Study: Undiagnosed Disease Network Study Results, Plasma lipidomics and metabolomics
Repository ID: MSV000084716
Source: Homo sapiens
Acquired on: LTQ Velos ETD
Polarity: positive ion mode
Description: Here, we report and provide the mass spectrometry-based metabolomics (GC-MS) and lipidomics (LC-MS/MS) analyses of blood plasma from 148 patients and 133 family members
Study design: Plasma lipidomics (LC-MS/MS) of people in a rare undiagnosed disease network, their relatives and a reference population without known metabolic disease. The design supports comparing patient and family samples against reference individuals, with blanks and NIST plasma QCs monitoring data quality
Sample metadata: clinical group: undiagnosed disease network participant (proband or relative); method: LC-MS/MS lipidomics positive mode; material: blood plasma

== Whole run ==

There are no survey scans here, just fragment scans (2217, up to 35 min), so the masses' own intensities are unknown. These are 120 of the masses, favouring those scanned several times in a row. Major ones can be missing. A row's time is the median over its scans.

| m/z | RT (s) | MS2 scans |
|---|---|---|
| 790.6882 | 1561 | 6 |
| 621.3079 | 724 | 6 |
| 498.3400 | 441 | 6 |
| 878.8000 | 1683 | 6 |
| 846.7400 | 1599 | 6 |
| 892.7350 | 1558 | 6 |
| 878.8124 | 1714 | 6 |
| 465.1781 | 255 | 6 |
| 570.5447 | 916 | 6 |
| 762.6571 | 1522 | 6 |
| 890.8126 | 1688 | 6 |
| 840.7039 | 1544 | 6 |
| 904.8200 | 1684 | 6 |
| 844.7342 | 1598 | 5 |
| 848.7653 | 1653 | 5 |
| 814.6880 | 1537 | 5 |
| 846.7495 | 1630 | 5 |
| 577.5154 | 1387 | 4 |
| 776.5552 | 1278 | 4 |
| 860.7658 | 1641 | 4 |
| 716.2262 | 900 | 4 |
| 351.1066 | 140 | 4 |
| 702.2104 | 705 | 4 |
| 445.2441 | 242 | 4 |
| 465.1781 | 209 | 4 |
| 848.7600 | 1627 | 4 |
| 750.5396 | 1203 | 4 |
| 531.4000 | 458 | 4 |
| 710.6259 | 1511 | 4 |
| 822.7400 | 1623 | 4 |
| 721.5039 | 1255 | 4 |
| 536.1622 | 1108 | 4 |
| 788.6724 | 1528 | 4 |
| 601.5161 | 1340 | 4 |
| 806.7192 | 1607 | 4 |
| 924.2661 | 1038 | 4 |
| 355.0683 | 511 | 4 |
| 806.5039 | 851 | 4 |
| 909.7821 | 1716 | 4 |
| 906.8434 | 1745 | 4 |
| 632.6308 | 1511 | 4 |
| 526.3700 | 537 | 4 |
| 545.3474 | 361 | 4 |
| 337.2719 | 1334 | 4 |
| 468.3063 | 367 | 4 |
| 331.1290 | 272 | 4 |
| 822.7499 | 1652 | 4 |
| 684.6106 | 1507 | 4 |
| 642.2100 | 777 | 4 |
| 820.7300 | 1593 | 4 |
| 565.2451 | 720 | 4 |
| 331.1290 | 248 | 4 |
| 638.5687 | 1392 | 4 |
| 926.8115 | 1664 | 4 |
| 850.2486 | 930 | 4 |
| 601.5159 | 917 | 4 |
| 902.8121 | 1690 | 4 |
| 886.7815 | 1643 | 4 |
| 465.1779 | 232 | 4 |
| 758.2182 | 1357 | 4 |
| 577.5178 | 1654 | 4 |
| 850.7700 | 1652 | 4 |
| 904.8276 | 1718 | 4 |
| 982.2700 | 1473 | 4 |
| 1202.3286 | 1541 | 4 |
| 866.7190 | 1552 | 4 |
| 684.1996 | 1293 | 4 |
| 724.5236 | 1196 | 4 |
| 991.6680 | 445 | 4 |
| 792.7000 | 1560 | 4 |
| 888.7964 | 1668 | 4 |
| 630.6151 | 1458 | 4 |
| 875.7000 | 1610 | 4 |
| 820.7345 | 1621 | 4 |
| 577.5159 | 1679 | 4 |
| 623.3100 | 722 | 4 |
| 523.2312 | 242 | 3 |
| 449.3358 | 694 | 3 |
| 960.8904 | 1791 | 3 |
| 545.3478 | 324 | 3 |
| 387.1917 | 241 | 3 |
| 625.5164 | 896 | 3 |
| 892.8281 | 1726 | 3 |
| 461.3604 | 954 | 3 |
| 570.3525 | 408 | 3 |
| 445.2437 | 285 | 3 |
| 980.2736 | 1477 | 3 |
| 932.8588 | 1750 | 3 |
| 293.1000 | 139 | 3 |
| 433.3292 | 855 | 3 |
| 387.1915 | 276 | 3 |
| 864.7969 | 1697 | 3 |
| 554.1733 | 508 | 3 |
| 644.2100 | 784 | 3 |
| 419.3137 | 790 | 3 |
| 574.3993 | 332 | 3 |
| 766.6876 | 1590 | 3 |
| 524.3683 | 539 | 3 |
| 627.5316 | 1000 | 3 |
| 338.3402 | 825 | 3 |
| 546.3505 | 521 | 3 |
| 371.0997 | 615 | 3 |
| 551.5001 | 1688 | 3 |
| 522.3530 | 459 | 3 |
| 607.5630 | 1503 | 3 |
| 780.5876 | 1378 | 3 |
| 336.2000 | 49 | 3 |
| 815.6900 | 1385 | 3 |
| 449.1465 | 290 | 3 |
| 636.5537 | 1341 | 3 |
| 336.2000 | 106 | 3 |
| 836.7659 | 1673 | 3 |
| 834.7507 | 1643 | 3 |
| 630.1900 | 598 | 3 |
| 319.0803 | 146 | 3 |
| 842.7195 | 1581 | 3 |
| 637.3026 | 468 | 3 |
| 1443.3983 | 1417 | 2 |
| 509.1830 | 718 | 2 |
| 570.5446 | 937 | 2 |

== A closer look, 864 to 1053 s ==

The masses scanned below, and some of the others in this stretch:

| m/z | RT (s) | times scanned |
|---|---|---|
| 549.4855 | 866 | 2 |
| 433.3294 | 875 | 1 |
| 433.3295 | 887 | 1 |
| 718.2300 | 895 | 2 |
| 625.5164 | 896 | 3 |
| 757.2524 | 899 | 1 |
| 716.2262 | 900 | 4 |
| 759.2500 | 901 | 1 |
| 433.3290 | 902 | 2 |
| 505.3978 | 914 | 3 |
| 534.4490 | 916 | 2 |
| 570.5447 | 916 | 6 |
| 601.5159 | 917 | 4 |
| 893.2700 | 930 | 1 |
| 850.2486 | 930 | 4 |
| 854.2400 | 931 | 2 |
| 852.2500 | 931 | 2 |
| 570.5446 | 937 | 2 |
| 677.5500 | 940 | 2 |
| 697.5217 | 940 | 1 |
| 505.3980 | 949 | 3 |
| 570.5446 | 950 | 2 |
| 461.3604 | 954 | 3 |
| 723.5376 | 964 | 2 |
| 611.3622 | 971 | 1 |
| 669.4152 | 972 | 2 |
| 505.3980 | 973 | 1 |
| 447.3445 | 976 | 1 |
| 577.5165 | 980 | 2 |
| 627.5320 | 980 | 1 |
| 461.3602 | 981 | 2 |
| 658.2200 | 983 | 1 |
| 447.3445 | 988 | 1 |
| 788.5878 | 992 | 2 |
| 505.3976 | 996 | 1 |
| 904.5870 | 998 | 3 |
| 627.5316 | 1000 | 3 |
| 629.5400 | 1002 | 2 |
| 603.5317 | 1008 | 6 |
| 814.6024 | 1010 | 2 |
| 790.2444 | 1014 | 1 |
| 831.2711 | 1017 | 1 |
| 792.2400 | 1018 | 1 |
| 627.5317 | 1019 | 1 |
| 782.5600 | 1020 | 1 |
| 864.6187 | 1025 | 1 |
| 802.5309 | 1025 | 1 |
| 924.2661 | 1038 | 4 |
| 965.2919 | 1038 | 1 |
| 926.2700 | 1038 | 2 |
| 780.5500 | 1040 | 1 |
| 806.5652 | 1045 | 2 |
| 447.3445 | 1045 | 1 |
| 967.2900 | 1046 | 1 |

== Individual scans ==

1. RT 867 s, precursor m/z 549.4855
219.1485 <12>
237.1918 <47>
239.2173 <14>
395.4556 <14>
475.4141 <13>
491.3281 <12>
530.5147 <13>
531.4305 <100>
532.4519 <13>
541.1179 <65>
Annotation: The ion is C35H65O4+. This scan alone may not settle the call. Much of the strong signal is not assigned to this ion.

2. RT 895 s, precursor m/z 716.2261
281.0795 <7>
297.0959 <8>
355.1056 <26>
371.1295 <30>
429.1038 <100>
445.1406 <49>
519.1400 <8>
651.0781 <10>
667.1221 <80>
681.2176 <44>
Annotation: Reads as siloxane background ion. This scan alone may not settle the call.

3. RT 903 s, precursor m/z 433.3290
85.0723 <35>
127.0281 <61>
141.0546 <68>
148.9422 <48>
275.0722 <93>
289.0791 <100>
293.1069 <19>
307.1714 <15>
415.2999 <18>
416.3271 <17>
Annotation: Best ion formula, uncertain: C27H45O4+. Much of the strong signal is not assigned to this ion.

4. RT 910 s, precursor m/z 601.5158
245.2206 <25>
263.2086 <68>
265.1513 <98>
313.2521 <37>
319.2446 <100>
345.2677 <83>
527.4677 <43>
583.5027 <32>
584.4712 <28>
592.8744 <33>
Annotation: Best ion formula, uncertain: C39H69O4+. This scan alone may not settle the call.

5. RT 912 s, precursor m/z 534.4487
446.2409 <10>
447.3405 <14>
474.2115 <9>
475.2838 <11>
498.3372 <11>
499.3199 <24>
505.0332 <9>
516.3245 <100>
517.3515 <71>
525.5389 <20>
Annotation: Best ion formula, uncertain: C33H60NO4+. This scan alone may not settle the call. Much of the strong signal is not assigned to this ion.

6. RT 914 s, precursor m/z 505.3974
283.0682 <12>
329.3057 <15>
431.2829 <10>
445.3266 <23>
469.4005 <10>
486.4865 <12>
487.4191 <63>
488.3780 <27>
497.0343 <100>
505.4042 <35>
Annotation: Best ion formula, uncertain: C30H53N2O4+. This scan alone may not settle the call. Much of the strong signal is not assigned to this ion.

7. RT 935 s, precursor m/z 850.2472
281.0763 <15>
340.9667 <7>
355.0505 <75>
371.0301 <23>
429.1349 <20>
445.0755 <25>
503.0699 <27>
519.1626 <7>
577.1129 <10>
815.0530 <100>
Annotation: Reads as siloxane background ion. This scan alone may not settle the call.

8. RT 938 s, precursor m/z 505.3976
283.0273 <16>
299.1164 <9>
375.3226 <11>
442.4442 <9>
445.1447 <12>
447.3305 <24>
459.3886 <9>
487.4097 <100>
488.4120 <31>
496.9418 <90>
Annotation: Best ion formula, uncertain: C30H53N2O4+. This scan alone may not settle the call. Much of the strong signal is not assigned to this ion.

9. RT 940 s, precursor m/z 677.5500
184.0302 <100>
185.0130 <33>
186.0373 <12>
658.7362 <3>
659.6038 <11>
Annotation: Reads as inorganic or metal-containing ion. This scan alone may not settle the call.

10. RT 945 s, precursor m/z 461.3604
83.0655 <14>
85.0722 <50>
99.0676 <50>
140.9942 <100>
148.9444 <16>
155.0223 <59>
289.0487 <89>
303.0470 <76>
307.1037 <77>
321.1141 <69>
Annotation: The ion is C29H49O4+. This scan alone may not settle the call. Much of the strong signal is not assigned to this ion.

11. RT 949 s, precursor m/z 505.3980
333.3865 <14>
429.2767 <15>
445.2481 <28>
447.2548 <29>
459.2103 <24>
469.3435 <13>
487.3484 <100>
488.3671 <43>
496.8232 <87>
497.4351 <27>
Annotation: Best ion formula, uncertain: C30H53N2O4+. This scan alone may not settle the call. Much of the strong signal is not assigned to this ion.

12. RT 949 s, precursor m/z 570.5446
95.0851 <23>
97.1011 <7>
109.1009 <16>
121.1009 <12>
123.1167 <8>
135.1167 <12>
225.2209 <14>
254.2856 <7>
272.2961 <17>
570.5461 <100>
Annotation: Fragments with one fitting formula: 135.1167 C10H15+, 123.1167 C9H15+, 121.1009 C9H13+, 109.1009 C8H13+, 97.1011 C7H13+, 95.0851 C7H11+. No confident formula. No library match.

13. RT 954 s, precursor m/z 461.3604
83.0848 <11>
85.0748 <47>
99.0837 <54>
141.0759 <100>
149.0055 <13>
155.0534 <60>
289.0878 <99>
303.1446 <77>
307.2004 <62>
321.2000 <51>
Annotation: Best ion formula, uncertain: C29H49O4+. This scan alone may not settle the call. Much of the strong signal is not assigned to this ion.

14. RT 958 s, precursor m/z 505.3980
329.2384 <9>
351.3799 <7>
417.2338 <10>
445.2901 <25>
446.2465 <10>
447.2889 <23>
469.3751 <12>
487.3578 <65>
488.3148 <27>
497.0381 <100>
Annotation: Best ion formula, uncertain: C30H53N2O4+. This scan alone may not settle the call. Much of the strong signal is not assigned to this ion.

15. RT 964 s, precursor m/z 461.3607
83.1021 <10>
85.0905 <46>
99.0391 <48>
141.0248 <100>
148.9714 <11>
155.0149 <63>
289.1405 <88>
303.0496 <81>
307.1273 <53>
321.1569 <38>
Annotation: Best ion formula, uncertain: C29H49O4+. This scan alone may not settle the call. Much of the strong signal is not assigned to this ion.

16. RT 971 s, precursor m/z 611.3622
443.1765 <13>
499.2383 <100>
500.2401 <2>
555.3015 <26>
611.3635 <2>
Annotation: Best ion formula, uncertain: C40H52O3P+. Likely class: Benzene and substituted derivatives.
Peak formulas, by exact mass:
443.1765: C28H28O3P+
499.2383: C32H36O3P+
555.3015: C36H44O3P+ (C4H8 lost)
611.3635: C40H52O3P+ (precursor)
Ranked candidates for C40H51O3P [M+H]+:
10% CC(C)(C)c1ccc(OP(Oc2ccc(-c3ccccc3)cc2)Oc2ccc(C(C)(C)C)cc2C(C)(C)C)c(C(C)(C)C)c1 (in silico)
90% none of these

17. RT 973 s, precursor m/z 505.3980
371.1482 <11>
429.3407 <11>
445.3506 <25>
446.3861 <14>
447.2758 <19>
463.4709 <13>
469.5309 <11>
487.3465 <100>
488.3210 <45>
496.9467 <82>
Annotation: Best ion formula, uncertain: C30H53N2O4+. This scan alone may not settle the call. Much of the strong signal is not assigned to this ion.

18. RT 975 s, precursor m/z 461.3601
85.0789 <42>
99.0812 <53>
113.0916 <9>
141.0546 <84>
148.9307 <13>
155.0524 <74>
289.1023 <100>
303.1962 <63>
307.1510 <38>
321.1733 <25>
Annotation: Best ion formula, uncertain: C29H49O4+. This scan alone may not settle the call. Much of the strong signal is not assigned to this ion.

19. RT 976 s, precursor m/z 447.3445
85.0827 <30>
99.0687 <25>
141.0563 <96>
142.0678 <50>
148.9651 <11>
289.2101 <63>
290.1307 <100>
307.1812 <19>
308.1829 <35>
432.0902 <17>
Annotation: Best ion formula, uncertain: C28H47O4+. This scan alone may not settle the call. Much of the strong signal is not assigned to this ion.

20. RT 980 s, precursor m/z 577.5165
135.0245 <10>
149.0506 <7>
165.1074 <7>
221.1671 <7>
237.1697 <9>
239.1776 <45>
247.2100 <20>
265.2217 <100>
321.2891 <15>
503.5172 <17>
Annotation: Best ion formula, uncertain: C37H69O4+.

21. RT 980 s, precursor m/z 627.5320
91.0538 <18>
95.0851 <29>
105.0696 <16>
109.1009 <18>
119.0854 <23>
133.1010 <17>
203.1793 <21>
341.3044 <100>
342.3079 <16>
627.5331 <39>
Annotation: Best ion formula, uncertain: C41H71O4+.
Peak formulas, by exact mass:
91.0538: C7H7+
95.0851: C7H11+
105.0696: C8H9+
109.1009: C8H13+
119.0854: C9H11+
133.1010: C10H13+
203.1793: C15H23+
341.3044: C21H41O3+
627.5331: C41H71O4+ (precursor)

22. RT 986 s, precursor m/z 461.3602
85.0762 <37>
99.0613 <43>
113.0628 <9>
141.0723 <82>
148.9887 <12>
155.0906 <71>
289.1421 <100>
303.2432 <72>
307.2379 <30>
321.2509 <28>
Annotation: Best ion formula, uncertain: C29H49O4+. This scan alone may not settle the call. Much of the strong signal is not assigned to this ion.

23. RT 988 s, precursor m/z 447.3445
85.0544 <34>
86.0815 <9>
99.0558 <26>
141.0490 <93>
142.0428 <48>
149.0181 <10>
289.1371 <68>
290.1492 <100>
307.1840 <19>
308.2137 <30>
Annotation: Best ion formula, uncertain: C28H47O4+. This scan alone may not settle the call. Much of the strong signal is not assigned to this ion.

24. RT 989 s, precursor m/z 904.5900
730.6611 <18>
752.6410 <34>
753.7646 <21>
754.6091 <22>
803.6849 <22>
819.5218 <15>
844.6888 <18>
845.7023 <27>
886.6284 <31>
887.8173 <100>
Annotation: Best ion formula, uncertain: C47H87NO13P+. This scan alone may not settle the call. Much of the strong signal is not assigned to this ion.

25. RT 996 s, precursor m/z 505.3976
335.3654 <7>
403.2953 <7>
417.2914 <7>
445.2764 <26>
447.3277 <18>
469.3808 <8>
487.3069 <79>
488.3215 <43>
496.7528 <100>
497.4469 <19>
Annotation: Best ion formula, uncertain: C30H53N2O4+. This scan alone may not settle the call. Much of the strong signal is not assigned to this ion.

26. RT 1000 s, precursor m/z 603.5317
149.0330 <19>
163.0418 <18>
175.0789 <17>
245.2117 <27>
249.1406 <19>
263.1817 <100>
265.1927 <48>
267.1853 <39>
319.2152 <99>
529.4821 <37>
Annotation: The ion is C39H71O4+. This scan alone may not settle the call.

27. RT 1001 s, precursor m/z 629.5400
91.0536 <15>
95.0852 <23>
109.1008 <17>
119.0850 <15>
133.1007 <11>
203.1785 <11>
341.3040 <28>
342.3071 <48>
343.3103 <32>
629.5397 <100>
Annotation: Fragments with one fitting formula: 133.1007 C10H13+, 119.0850 C9H11+, 109.1008 C8H13+, 95.0852 C7H11+, 91.0536 C7H7+. No confident formula. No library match.

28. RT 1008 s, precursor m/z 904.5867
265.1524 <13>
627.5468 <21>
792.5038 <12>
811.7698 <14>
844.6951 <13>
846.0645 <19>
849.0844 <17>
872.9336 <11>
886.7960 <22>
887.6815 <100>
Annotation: Best ion formula, uncertain: C47H87NO13P+. Much of the strong signal is not assigned to this ion.

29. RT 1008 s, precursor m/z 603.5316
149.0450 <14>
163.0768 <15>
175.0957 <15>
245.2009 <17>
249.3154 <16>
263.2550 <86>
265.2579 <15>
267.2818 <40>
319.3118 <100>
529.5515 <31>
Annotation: The ion is C39H71O4+. This scan alone may not settle the call. Much of the strong signal is not assigned to this ion.

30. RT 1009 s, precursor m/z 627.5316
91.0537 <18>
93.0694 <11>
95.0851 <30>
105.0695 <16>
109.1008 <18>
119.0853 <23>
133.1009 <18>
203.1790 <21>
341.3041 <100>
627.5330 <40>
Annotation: Best ion formula, uncertain: C41H71O4+.
Peak formulas, by exact mass:
91.0537: C7H7+
93.0694: C7H9+
95.0851: C7H11+
105.0695: C8H9+
109.1008: C8H13+
119.0853: C9H11+
133.1009: C10H13+
203.1790: C15H23+
341.3041: C21H41O3+
627.5330: C41H71O4+ (precursor)

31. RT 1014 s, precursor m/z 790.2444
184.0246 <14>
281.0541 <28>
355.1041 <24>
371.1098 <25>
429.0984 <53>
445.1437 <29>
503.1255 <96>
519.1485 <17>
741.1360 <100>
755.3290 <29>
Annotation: Reads as siloxane background ion. This scan alone may not settle the call.

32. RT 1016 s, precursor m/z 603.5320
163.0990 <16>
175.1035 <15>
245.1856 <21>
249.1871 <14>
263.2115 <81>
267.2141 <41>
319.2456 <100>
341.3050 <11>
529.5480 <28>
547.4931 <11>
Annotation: The ion is C39H71O4+. This scan alone may not settle the call.

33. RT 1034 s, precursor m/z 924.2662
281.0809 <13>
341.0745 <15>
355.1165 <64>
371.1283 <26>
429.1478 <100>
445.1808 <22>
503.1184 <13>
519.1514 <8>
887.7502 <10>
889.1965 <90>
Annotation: Reads as siloxane background ion. This scan alone may not settle the call.

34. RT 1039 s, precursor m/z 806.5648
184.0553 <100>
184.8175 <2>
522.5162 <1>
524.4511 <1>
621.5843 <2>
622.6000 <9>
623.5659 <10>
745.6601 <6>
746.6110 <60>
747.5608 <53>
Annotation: Best ion formula, uncertain: C46H81NO8P+. This scan alone may not settle the call. Much of the strong signal is not assigned to this ion.

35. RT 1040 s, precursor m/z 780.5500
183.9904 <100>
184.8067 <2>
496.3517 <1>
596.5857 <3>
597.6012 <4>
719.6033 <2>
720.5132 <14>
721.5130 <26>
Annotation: Best ion formula, uncertain: C44H79NO8P+.

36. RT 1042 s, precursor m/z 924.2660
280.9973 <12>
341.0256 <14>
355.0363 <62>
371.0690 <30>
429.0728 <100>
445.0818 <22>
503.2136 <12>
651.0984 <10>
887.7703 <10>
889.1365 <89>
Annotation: Reads as siloxane background ion. This scan alone may not settle the call.

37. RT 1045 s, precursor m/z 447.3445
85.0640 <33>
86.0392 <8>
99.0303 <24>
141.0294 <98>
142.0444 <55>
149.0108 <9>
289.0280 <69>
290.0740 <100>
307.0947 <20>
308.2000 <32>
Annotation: Best ion formula, uncertain: C28H47O4+. Much of the strong signal is not assigned to this ion.

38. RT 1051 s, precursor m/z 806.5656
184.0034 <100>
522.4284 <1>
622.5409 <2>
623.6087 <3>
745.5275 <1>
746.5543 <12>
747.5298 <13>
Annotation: Likely formula C46H80NO8P ([M+H]+, ion C46H81NO8P+). This scan alone may not settle the call.
Peak formulas, by exact mass:
747.5298: C44H76O7P+ (C2H5NO lost)

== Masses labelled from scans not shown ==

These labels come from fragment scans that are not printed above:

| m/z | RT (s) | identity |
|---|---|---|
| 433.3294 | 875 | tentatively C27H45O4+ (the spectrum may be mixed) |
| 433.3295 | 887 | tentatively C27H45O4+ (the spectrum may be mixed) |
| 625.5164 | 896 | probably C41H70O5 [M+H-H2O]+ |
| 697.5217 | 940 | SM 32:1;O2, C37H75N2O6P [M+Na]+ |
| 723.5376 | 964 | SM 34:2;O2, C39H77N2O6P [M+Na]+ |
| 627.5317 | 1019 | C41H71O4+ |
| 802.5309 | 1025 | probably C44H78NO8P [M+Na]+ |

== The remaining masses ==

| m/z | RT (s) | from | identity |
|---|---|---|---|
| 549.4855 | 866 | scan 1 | probably C35H65O4+ (the spectrum may be mixed) |
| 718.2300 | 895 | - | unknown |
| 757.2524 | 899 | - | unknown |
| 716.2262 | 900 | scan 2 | probably a siloxane background ion |
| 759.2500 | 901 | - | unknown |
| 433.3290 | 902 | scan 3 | tentatively C27H45O4+ (the spectrum may be mixed) |
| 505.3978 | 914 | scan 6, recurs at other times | tentatively C30H53N2O4+ (the spectrum may be mixed) (perhaps background, or a peak's tail) |
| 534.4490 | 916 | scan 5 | tentatively C33H60NO4+ (the spectrum may be mixed) |
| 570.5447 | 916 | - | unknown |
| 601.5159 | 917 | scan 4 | tentatively C39H69O4+ |
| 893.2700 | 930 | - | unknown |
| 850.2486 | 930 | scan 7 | probably a siloxane background ion |
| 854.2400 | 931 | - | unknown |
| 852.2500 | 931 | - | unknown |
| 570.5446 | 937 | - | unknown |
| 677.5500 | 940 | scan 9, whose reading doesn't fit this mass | unknown |
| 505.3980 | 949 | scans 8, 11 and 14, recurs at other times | tentatively C30H53N2O4+ (the spectrum may be mixed) (perhaps background, or a peak's tail) |
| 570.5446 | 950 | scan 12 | unknown |
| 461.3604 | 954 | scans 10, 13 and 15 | probably C29H49O4+ (the spectrum may be mixed) |
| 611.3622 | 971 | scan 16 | tentatively C40H52O3P+ |
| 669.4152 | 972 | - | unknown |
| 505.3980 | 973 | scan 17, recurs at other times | tentatively C30H53N2O4+ (the spectrum may be mixed) (perhaps background, or a peak's tail) |
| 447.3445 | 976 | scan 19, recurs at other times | tentatively C28H47O4+ (the spectrum may be mixed) (perhaps background, or a peak's tail) |
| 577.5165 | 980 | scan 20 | tentatively C37H69O4+ |
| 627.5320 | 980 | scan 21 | tentatively C41H71O4+ |
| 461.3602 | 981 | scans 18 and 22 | tentatively C29H49O4+ (the spectrum may be mixed) |
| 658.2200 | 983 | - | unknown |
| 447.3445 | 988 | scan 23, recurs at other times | tentatively C28H47O4+ (the spectrum may be mixed) (perhaps background, or a peak's tail) |
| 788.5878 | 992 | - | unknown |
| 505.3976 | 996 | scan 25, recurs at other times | tentatively C30H53N2O4+ (the spectrum may be mixed) (perhaps background, or a peak's tail) |
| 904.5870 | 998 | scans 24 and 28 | tentatively C47H87NO13P+ (the spectrum may be mixed) |
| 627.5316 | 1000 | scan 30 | tentatively C41H71O4+ |
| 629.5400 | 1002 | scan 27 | unknown |
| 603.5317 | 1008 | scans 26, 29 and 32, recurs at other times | probably C39H71O4+ (perhaps background, or a peak's tail) |
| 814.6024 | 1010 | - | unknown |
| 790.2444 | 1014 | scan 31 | probably a siloxane background ion |
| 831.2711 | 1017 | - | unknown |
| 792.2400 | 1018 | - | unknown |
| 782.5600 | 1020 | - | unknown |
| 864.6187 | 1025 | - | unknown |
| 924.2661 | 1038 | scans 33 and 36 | probably a siloxane background ion |
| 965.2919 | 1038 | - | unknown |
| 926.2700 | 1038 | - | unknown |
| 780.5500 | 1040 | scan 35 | tentatively C44H79NO8P+ |
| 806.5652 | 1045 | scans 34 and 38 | probably C46H80NO8P [M+H]+ |
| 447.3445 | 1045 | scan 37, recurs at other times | tentatively C28H47O4+ (the spectrum may be mixed) (perhaps background, or a peak's tail) |
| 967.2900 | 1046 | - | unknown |